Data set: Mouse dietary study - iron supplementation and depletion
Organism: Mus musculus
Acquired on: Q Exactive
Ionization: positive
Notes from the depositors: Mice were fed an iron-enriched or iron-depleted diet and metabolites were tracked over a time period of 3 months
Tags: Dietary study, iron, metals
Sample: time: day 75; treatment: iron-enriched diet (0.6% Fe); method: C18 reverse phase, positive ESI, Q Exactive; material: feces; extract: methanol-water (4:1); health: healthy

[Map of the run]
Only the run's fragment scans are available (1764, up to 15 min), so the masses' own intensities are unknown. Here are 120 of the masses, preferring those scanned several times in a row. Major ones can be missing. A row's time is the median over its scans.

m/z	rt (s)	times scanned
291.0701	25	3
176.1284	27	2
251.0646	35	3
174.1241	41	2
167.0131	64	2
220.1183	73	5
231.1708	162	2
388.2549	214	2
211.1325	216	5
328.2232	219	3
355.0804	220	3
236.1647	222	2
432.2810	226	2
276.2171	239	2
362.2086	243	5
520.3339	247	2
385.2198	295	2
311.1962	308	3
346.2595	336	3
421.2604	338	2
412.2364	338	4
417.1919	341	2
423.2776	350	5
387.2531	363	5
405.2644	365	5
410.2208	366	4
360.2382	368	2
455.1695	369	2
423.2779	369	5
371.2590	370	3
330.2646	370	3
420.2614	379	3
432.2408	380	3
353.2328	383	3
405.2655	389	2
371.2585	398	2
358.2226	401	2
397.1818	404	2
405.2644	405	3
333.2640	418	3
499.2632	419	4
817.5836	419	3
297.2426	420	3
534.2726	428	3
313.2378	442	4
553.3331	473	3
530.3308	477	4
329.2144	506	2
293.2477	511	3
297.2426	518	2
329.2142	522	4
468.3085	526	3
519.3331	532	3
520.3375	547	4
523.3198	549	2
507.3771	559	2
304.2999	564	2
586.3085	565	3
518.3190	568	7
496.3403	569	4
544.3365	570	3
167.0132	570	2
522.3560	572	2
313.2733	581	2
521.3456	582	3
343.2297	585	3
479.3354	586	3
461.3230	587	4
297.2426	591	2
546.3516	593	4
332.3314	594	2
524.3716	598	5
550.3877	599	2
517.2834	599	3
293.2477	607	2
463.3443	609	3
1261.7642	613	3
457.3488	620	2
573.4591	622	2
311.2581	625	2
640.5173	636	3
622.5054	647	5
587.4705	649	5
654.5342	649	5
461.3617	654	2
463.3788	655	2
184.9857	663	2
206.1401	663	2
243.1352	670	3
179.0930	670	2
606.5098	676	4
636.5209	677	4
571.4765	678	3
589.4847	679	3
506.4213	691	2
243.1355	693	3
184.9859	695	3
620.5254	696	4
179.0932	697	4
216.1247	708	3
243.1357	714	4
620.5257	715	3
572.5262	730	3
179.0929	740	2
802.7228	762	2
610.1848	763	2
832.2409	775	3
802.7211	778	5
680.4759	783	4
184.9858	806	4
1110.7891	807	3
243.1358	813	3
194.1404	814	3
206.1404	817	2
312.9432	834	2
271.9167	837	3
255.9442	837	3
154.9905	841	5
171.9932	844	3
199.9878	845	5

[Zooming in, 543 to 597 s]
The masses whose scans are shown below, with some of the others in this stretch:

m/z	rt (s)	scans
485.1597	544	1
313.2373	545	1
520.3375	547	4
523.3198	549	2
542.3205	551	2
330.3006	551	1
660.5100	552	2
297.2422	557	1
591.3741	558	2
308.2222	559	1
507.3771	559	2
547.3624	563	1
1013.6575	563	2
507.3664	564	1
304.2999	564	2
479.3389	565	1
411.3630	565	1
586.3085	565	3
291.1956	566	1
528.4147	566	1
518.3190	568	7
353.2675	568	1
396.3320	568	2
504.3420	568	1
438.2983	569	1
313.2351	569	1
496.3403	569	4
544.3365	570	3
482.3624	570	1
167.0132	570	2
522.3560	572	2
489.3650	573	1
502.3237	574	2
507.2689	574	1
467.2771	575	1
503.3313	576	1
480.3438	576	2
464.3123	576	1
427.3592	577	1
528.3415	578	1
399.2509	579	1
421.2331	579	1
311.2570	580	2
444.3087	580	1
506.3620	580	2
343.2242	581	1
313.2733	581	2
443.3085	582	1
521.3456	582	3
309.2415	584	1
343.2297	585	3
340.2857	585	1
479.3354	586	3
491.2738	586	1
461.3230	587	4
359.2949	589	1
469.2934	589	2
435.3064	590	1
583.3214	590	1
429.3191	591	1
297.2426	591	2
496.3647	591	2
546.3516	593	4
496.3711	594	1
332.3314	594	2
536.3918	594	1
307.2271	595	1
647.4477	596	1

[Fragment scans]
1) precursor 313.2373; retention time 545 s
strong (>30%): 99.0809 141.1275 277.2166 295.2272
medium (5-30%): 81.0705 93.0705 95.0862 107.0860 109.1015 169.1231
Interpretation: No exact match. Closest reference: FA 18:2;O ([M+H]+ 297.2424), shifted by +15.9949 (+O). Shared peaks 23, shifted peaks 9. That gives C18H32O4 ([M+H]+). The formula is firmer than the structure.
Peak assignments: 81.0705 C6H9+; 93.0705 C7H9+; 95.0862 C7H11+; 99.0809 C6H11O+; 107.0860 C8H11+; 109.1015 C8H13+; 169.1231 C10H17O2+ (loss of C8H16O2); 277.2166 C18H29O2+ (loss of 2 H2O); 295.2272 C18H31O3+ (loss of H2O)

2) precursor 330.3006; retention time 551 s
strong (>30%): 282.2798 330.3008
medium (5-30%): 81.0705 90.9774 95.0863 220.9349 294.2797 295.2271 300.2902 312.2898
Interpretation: The ion is C19H40NO3+. Confidence 0.98.
Peak assignments: 81.0705 C6H9+; 95.0863 C7H11+; 282.2798 C18H36NO+ (loss of CH4O2); 294.2797 C19H36NO+ (loss of 2 H2O); 300.2902 C18H38NO2+ (loss of CH2O); 312.2898 C19H38NO2+ (loss of H2O); 330.3008 precursor

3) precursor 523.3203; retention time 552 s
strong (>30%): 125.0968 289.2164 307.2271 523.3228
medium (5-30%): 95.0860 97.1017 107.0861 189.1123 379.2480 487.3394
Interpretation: By mass alone: 125.0968 C8H13O+, 107.0861 C8H11+, 97.1017 C7H13+, 95.0860 C7H11+. Tentative formulas, best first: C28H47N2O5S+, score 0.44.

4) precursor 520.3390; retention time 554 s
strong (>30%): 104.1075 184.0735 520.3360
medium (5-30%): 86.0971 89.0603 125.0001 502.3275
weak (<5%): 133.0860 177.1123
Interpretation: [M+H]+ of LPC 18:2, C26H50NO7P (rule-based lipid annotation). The chain is known only by its carbons and double bonds.
Peak assignments: 86.0971 C5H12N+; 104.1075 C5H14NO+; 125.0001 C2H6O4P+; 184.0735 C5H15NO4P+; 520.3360 precursor

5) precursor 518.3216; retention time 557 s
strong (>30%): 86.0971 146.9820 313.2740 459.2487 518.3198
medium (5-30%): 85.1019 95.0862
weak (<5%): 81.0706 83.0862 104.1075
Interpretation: Probably LPC 16:0, C24H50NO7P, as [M+Na]+. Confidence 0.71.
Peak assignments: 81.0706 C6H9+; 83.0862 C6H11+; 85.1019 C6H13+; 86.0971 C5H12N+; 95.0862 C7H11+; 104.1075 C5H14NO+; 146.9820 C2H5NaO4P+; 313.2740 C19H37O3+; 459.2487 C21H41NaO7P+ (loss of C3H9N); 518.3198 precursor

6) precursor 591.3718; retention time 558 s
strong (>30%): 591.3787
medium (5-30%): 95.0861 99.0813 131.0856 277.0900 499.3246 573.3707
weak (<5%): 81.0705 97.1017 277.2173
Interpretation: Tentative formulas, best first: C34H55O6S+, score 0.61. If C34H55O6S+: assigned product ions: 499.3246 C31H47O3S+, 277.2173 C18H29O2+, 277.0900 C15H17O3S+, 131.0856 C10H11+, 99.0813 C6H11O+, 97.1017 C7H13+, 95.0861 C7H11+, 81.0705 C6H9+.

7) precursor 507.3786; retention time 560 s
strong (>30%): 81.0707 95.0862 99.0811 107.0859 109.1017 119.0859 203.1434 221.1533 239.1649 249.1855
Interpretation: By mass alone: 119.0859 C9H11+, 109.1017 C8H13+, 107.0859 C8H11+, 99.0811 C6H11O+, 95.0862 C7H11+, 81.0707 C6H9+.

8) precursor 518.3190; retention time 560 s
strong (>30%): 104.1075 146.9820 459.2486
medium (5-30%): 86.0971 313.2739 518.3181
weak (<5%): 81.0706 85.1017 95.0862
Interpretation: Probably LPC 16:0, C24H50NO7P, as [M+Na]+. Confidence 0.73.
Peak assignments: 86.0971 C5H12N+; 104.1075 C5H14NO+; 146.9820 C2H5NaO4P+; 313.2739 C19H37O3+; 459.2486 C21H41NaO7P+ (loss of C3H9N); 518.3181 precursor

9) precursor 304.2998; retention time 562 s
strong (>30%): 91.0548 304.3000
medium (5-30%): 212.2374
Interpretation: [M]+ of C21H38N: Benzododecinium, CCCCCCCCCCCC[N+](C)(C)Cc1ccccc1, or an isomer much like it. Confidence 0.97.
Peak assignments: 91.0548 C7H7+; 212.2374 C14H30N+ (loss of C7H8); 304.3000 precursor

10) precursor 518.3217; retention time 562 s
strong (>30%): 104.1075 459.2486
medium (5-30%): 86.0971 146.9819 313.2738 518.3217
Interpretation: C24H50NO7P, seen as [M+Na]+: LPC 16:0.
Peak assignments: 86.0971 C5H12N+; 104.1075 C5H14NO+; 146.9819 C2H5NaO4P+; 313.2738 C19H37O3+; 459.2486 C21H41NaO7P+ (loss of C3H9N); 518.3217 precursor

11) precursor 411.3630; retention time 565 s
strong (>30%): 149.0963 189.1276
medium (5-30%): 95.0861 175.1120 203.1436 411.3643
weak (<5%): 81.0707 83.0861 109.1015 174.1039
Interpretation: The ion is C29H47O+. Confidence 0.99.
Peak assignments: 81.0707 C6H9+; 95.0861 C7H11+; 149.0963 C10H13O+; 175.1120 C12H15O+; 189.1276 C13H17O+; 203.1436 C14H19O+; 411.3643 precursor

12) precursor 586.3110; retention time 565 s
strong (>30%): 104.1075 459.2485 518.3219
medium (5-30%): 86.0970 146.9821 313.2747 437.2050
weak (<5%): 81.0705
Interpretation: By mass alone: 104.1075 C5H14NO+, 86.0970 C5H12N+.

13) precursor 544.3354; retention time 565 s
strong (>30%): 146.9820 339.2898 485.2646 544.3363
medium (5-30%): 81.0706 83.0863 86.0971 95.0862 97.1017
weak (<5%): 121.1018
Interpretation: Probably LPC 18:1, C26H52NO7P, as [M+Na]+. Confidence 0.89.
Peak assignments: 81.0706 C6H9+; 83.0863 C6H11+; 86.0971 C5H12N+; 95.0862 C7H11+; 97.1017 C7H13+; 121.1018 C9H13+; 146.9820 C2H5NaO4P+; 485.2646 C23H43NaO7P+ (loss of C3H9N); 544.3363 precursor

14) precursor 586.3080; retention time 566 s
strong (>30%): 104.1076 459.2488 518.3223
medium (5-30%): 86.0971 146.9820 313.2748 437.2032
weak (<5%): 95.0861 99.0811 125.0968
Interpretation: By mass alone: 104.1076 C5H14NO+, 86.0971 C5H12N+.

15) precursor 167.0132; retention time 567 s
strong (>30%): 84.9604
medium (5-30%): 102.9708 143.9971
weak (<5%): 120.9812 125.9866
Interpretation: Reads as inorganic or metal-containing ion. Confidence 0.80.

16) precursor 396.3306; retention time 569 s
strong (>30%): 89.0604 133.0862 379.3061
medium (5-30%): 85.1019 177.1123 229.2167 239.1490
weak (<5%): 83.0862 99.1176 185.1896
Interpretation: [M+NH4]+ of C20H42O6; a weak lead is 2-[2-[2-[2-(2-decoxyethoxy)ethoxy]ethoxy]ethoxy]ethanol, CCCCCCCCCCOCCOCCOCCOCCOCCO or something close to it. Confidence 0.51. Likely class: Organooxygen compounds.
Peak assignments: 85.1019 C6H13+; 89.0604 C4H9O2+; 133.0862 C6H13O3+; 177.1123 C8H17O4+; 239.1490 C10H23O6+ (loss of C10H23N); 379.3061 C20H43O6+ (loss of NH3)

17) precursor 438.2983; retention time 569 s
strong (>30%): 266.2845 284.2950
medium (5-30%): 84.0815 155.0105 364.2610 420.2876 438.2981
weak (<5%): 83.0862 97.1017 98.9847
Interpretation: LPE O-16:1, C21H44NO6P, [M+H]+ (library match).
Peak assignments: 83.0862 C6H11+; 84.0815 C5H10N+; 97.1017 C7H13+; 98.9847 H4O4P+; 155.0105 C3H8O5P+; 266.2845 C18H36N+ (loss of C3H9O6P); 284.2950 C18H38NO+ (loss of C3H7O5P); 364.2610 C18H39NO4P+ (loss of C3H6O2); 420.2876 C21H43NO5P+ (loss of H2O); 438.2981 precursor

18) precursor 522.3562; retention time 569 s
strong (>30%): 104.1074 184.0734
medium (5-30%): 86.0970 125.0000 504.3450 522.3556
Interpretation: Comes out with scan 13, and the two masses fit one molecule, C26H52NO7P, as [M+Na]+ there and [M+H]+ here. [M+H]+ of LPC 18:1, C26H52NO7P (rule-based lipid annotation).
Peak assignments: 86.0970 C5H12N+; 104.1074 C5H14NO+; 125.0000 C2H6O4P+; 184.0734 C5H15NO4P+; 504.3450 C26H51NO6P+ (loss of H2O); 522.3556 precursor

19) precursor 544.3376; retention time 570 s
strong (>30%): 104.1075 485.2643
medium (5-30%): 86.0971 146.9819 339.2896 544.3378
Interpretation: C26H52NO7P, seen as [M+Na]+: LPC 18:1.
Peak assignments: 86.0971 C5H12N+; 104.1075 C5H14NO+; 146.9819 C2H5NaO4P+; 485.2643 C23H43NaO7P+ (loss of C3H9N); 544.3378 precursor

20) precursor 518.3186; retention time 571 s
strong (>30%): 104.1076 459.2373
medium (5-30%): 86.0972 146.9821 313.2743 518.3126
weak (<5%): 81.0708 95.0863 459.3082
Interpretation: By mass alone: 104.1076 C5H14NO+, 86.0972 C5H12N+.

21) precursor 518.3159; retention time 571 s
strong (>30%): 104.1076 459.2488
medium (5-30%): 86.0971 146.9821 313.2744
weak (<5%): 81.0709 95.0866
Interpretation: By mass alone: 104.1076 C5H14NO+, 86.0971 C5H12N+.

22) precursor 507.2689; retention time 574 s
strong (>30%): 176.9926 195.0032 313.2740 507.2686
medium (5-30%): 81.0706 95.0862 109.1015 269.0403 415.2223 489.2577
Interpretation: Lipid LPG 16:0 (C22H45O9P, [M+Na]+); chains and positions are not fixed. Confidence 0.92.
Peak assignments: 81.0706 C6H9+; 95.0862 C7H11+; 109.1015 C8H13+; 176.9926 C3H7NaO5P+; 195.0032 C3H9NaO6P+; 313.2740 C19H37O3+ (loss of C3H8NaO6P); 415.2223 C19H37NaO6P+ (loss of C3H8O3); 507.2686 precursor

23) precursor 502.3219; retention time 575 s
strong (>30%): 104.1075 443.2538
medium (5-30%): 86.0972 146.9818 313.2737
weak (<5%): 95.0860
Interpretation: By mass alone: 104.1075 C5H14NO+, 86.0972 C5H12N+.

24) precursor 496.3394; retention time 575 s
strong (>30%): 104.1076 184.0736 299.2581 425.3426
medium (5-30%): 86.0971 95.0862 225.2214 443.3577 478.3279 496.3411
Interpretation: [M+H]+ of LPC 16:0, C24H50NO7P (rule-based lipid annotation).
Peak assignments: 86.0971 C5H12N+; 95.0862 C7H11+; 104.1076 C5H14NO+; 184.0736 C5H15NO4P+; 225.2214 C15H29O+; 299.2581 C18H35O3+ (loss of C6H16NO4P); 425.3426 C22H50O5P+ (loss of C2HNO2); 496.3411 precursor

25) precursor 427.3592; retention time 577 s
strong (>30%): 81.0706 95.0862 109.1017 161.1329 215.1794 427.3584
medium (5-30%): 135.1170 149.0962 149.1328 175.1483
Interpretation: The ion is C29H47O2+. Confidence 0.99. Likely class: Steroids and steroid derivatives.
Peak assignments: 81.0706 C6H9+; 95.0862 C7H11+; 109.1017 C8H13+; 135.1170 C10H15+; 149.0962 C10H13O+; 149.1328 C11H17+; 161.1329 C12H17+; 175.1483 C13H19+; 215.1794 C16H23+; 427.3584 precursor

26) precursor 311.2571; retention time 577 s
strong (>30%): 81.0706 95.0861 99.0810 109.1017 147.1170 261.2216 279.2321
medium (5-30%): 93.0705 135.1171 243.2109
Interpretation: A weak lead: FA 18:2;O methyl ester, C19H34O3, [M+H]+. Confidence 0.53.
Peak assignments: 81.0706 C6H9+; 93.0705 C7H9+; 95.0861 C7H11+; 99.0810 C6H11O+; 109.1017 C8H13+; 135.1171 C10H15+ (loss of C9H20O3); 147.1170 C11H15+; 243.2109 C18H27+; 261.2216 C18H29O+; 279.2321 C18H31O2+ (loss of CH4O)

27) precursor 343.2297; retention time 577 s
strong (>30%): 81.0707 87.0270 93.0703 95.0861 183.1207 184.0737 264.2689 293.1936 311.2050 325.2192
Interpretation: Precursor loses H2O to 325.2192, CH4O to 311.2050. By mass alone: 95.0861 C7H11+, 93.0703 C7H9+, 81.0707 C6H9+.

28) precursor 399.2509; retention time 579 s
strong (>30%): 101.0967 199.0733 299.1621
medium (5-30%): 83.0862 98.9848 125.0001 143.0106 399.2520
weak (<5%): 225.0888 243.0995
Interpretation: [M+H]+ of Tri(butoxyethyl)phosphate (C18H39O7P); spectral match. CCCCOCCOP(=O)(OCCOCCCC)OCCOCCCC.
Peak assignments: 83.0862 C6H11+; 98.9848 H4O4P+; 101.0967 C6H13O+ (piece *CCOCCCC); 125.0001 C2H6O4P+; 143.0106 C2H8O5P+; 199.0733 C6H16O5P+; 225.0888 C8H18O5P+ (loss of C10H22O2); 243.0995 C8H20O6P+ (loss of C10H20O); 299.1621 C12H28O6P+ (piece *OP(=O)(OCCOCCCC)OCCOCCCC); 399.2520 precursor

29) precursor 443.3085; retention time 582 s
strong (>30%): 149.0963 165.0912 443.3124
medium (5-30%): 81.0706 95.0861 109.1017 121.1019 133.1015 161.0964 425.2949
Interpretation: By mass alone: 133.1015 C10H13+, 121.1019 C9H13+, 109.1017 C8H13+, 95.0861 C7H11+, 81.0706 C6H9+.

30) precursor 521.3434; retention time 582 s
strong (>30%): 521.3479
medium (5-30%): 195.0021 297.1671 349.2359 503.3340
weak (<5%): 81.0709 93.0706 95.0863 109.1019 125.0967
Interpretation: Ion formula probably C28H50NaO7+. Confidence 0.69.
Peak assignments: 81.0709 C6H9+; 93.0706 C7H9+; 95.0863 C7H11+; 109.1019 C8H13+; 125.0967 C8H13O+; 297.1671 C14H26NaO5+; 349.2359 C19H34NaO4+ (loss of C9H16O3); 503.3340 C28H48NaO6+ (loss of H2O); 521.3479 precursor

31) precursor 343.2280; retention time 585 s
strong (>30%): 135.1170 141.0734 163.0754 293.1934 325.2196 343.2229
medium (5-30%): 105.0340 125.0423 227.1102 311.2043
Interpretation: Precursor loses H2O to 325.2196. By mass alone: 135.1170 C10H15+. Tentative formulas, best first: C17H36NaO3S+, score 0.09.

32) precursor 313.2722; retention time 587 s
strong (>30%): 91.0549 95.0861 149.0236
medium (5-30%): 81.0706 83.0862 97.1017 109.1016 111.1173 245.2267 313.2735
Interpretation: The ion is C19H37O3+. Possibly formed in the source. Confidence 1.00.
Peak assignments: 81.0706 C6H9+; 83.0862 C6H11+; 91.0549 C7H7+; 95.0861 C7H11+; 97.1017 C7H13+; 109.1016 C8H13+; 111.1173 C8H15+; 245.2267 C18H29+; 313.2735 precursor

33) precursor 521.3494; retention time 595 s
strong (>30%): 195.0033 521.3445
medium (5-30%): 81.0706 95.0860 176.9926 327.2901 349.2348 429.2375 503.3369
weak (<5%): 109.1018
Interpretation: By mass alone: 109.1018 C8H13+, 95.0860 C7H11+, 81.0706 C6H9+.

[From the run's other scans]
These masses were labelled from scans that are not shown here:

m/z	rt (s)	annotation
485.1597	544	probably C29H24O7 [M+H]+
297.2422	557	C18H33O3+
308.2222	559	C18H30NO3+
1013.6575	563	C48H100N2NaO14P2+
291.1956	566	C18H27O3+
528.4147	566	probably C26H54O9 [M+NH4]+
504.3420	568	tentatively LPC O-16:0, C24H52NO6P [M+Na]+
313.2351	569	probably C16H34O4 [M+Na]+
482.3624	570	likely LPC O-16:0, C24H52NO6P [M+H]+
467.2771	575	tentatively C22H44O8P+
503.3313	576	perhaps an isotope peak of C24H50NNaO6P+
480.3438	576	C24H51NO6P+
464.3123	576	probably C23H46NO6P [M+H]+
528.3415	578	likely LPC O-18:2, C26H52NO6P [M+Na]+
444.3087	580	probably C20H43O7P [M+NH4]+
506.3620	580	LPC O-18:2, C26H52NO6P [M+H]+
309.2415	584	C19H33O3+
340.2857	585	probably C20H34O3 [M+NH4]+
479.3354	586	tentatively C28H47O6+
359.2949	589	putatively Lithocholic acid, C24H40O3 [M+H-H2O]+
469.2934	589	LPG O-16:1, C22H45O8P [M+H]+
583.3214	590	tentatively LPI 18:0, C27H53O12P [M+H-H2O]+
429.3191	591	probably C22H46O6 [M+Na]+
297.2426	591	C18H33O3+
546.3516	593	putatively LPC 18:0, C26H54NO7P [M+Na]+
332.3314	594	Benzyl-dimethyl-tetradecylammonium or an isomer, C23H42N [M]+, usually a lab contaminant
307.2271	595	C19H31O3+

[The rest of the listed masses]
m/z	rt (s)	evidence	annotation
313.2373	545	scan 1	probably C18H32O4 [M+H]+
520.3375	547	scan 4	LPC 18:2, C26H50NO7P [M+H]+
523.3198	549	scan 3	unknown
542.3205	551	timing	probably [M+Na]+ of the molecule that gives 520.3375 (LPC 18:2)
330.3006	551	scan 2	C19H40NO3+
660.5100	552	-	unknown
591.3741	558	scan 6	unknown
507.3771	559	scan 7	unknown
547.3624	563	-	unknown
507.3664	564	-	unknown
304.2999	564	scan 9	Benzododecinium or an isomer, C21H38N [M]+, usually a lab contaminant
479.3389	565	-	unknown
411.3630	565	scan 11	C29H47O+
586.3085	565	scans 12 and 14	unknown
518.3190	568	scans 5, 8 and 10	likely LPC 16:0, C24H50NO7P [M+Na]+
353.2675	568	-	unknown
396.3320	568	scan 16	tentatively 2-[2-[2-[2-(2-decoxyethoxy)ethoxy]ethoxy]ethoxy]ethanol or an isomer, C20H42O6 [M+NH4]+, usually a lab contaminant
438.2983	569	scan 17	putatively LPE O-16:1, C21H44NO6P [M+H]+
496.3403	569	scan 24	LPC 16:0, C24H50NO7P [M+H]+
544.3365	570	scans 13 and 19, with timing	probably [M+Na]+ of the molecule that gives 522.3560 (LPC 18:1)
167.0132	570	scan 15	probably an inorganic or metal-containing ion
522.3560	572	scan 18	LPC 18:1, C26H52NO7P [M+H]+
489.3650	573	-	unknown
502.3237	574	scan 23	unknown
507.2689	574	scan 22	LPG 16:0, C22H45O9P [M+Na]+
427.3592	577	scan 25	C29H47O2+
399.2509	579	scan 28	putatively Tri(butoxyethyl)phosphate, C18H39O7P [M+H]+, usually a lab contaminant
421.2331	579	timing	probably [M+Na]+ of the molecule that gives 399.2509 (putatively Tri(butoxyethyl)phosphate), usually a lab contaminant
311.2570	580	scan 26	tentatively FA 18:2;O methyl ester, C19H34O3 [M+H]+
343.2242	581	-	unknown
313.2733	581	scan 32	C19H37O3+
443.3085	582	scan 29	unknown
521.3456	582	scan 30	tentatively C28H50NaO7+
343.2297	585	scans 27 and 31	unknown
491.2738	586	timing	probably [M+Na]+ of the molecule that gives 469.2934 (LPG O-16:1)
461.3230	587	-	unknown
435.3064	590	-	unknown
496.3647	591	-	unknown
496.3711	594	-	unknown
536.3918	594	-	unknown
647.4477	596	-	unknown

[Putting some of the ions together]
- At 547 s, 2 masses probably come from one molecule, LPC 18:2 (C26H50NO7P): 520.3375 [M+H]+ and 542.3205 [M+Na]+.
- At 572 s, 2 masses probably come from one molecule, LPC 18:1 (C26H52NO7P): 522.3560 [M+H]+ and 544.3365 [M+Na]+.
- At 579 s, 2 masses probably come from one molecule, putatively Tri(butoxyethyl)phosphate (C18H39O7P), usually a lab contaminant: 399.2509 [M+H]+ and 421.2331 [M+Na]+.
- At 589 s, 2 masses probably come from one molecule, LPG O-16:1 (C22H45O8P): 469.2934 [M+H]+ and 491.2738 [M+Na]+.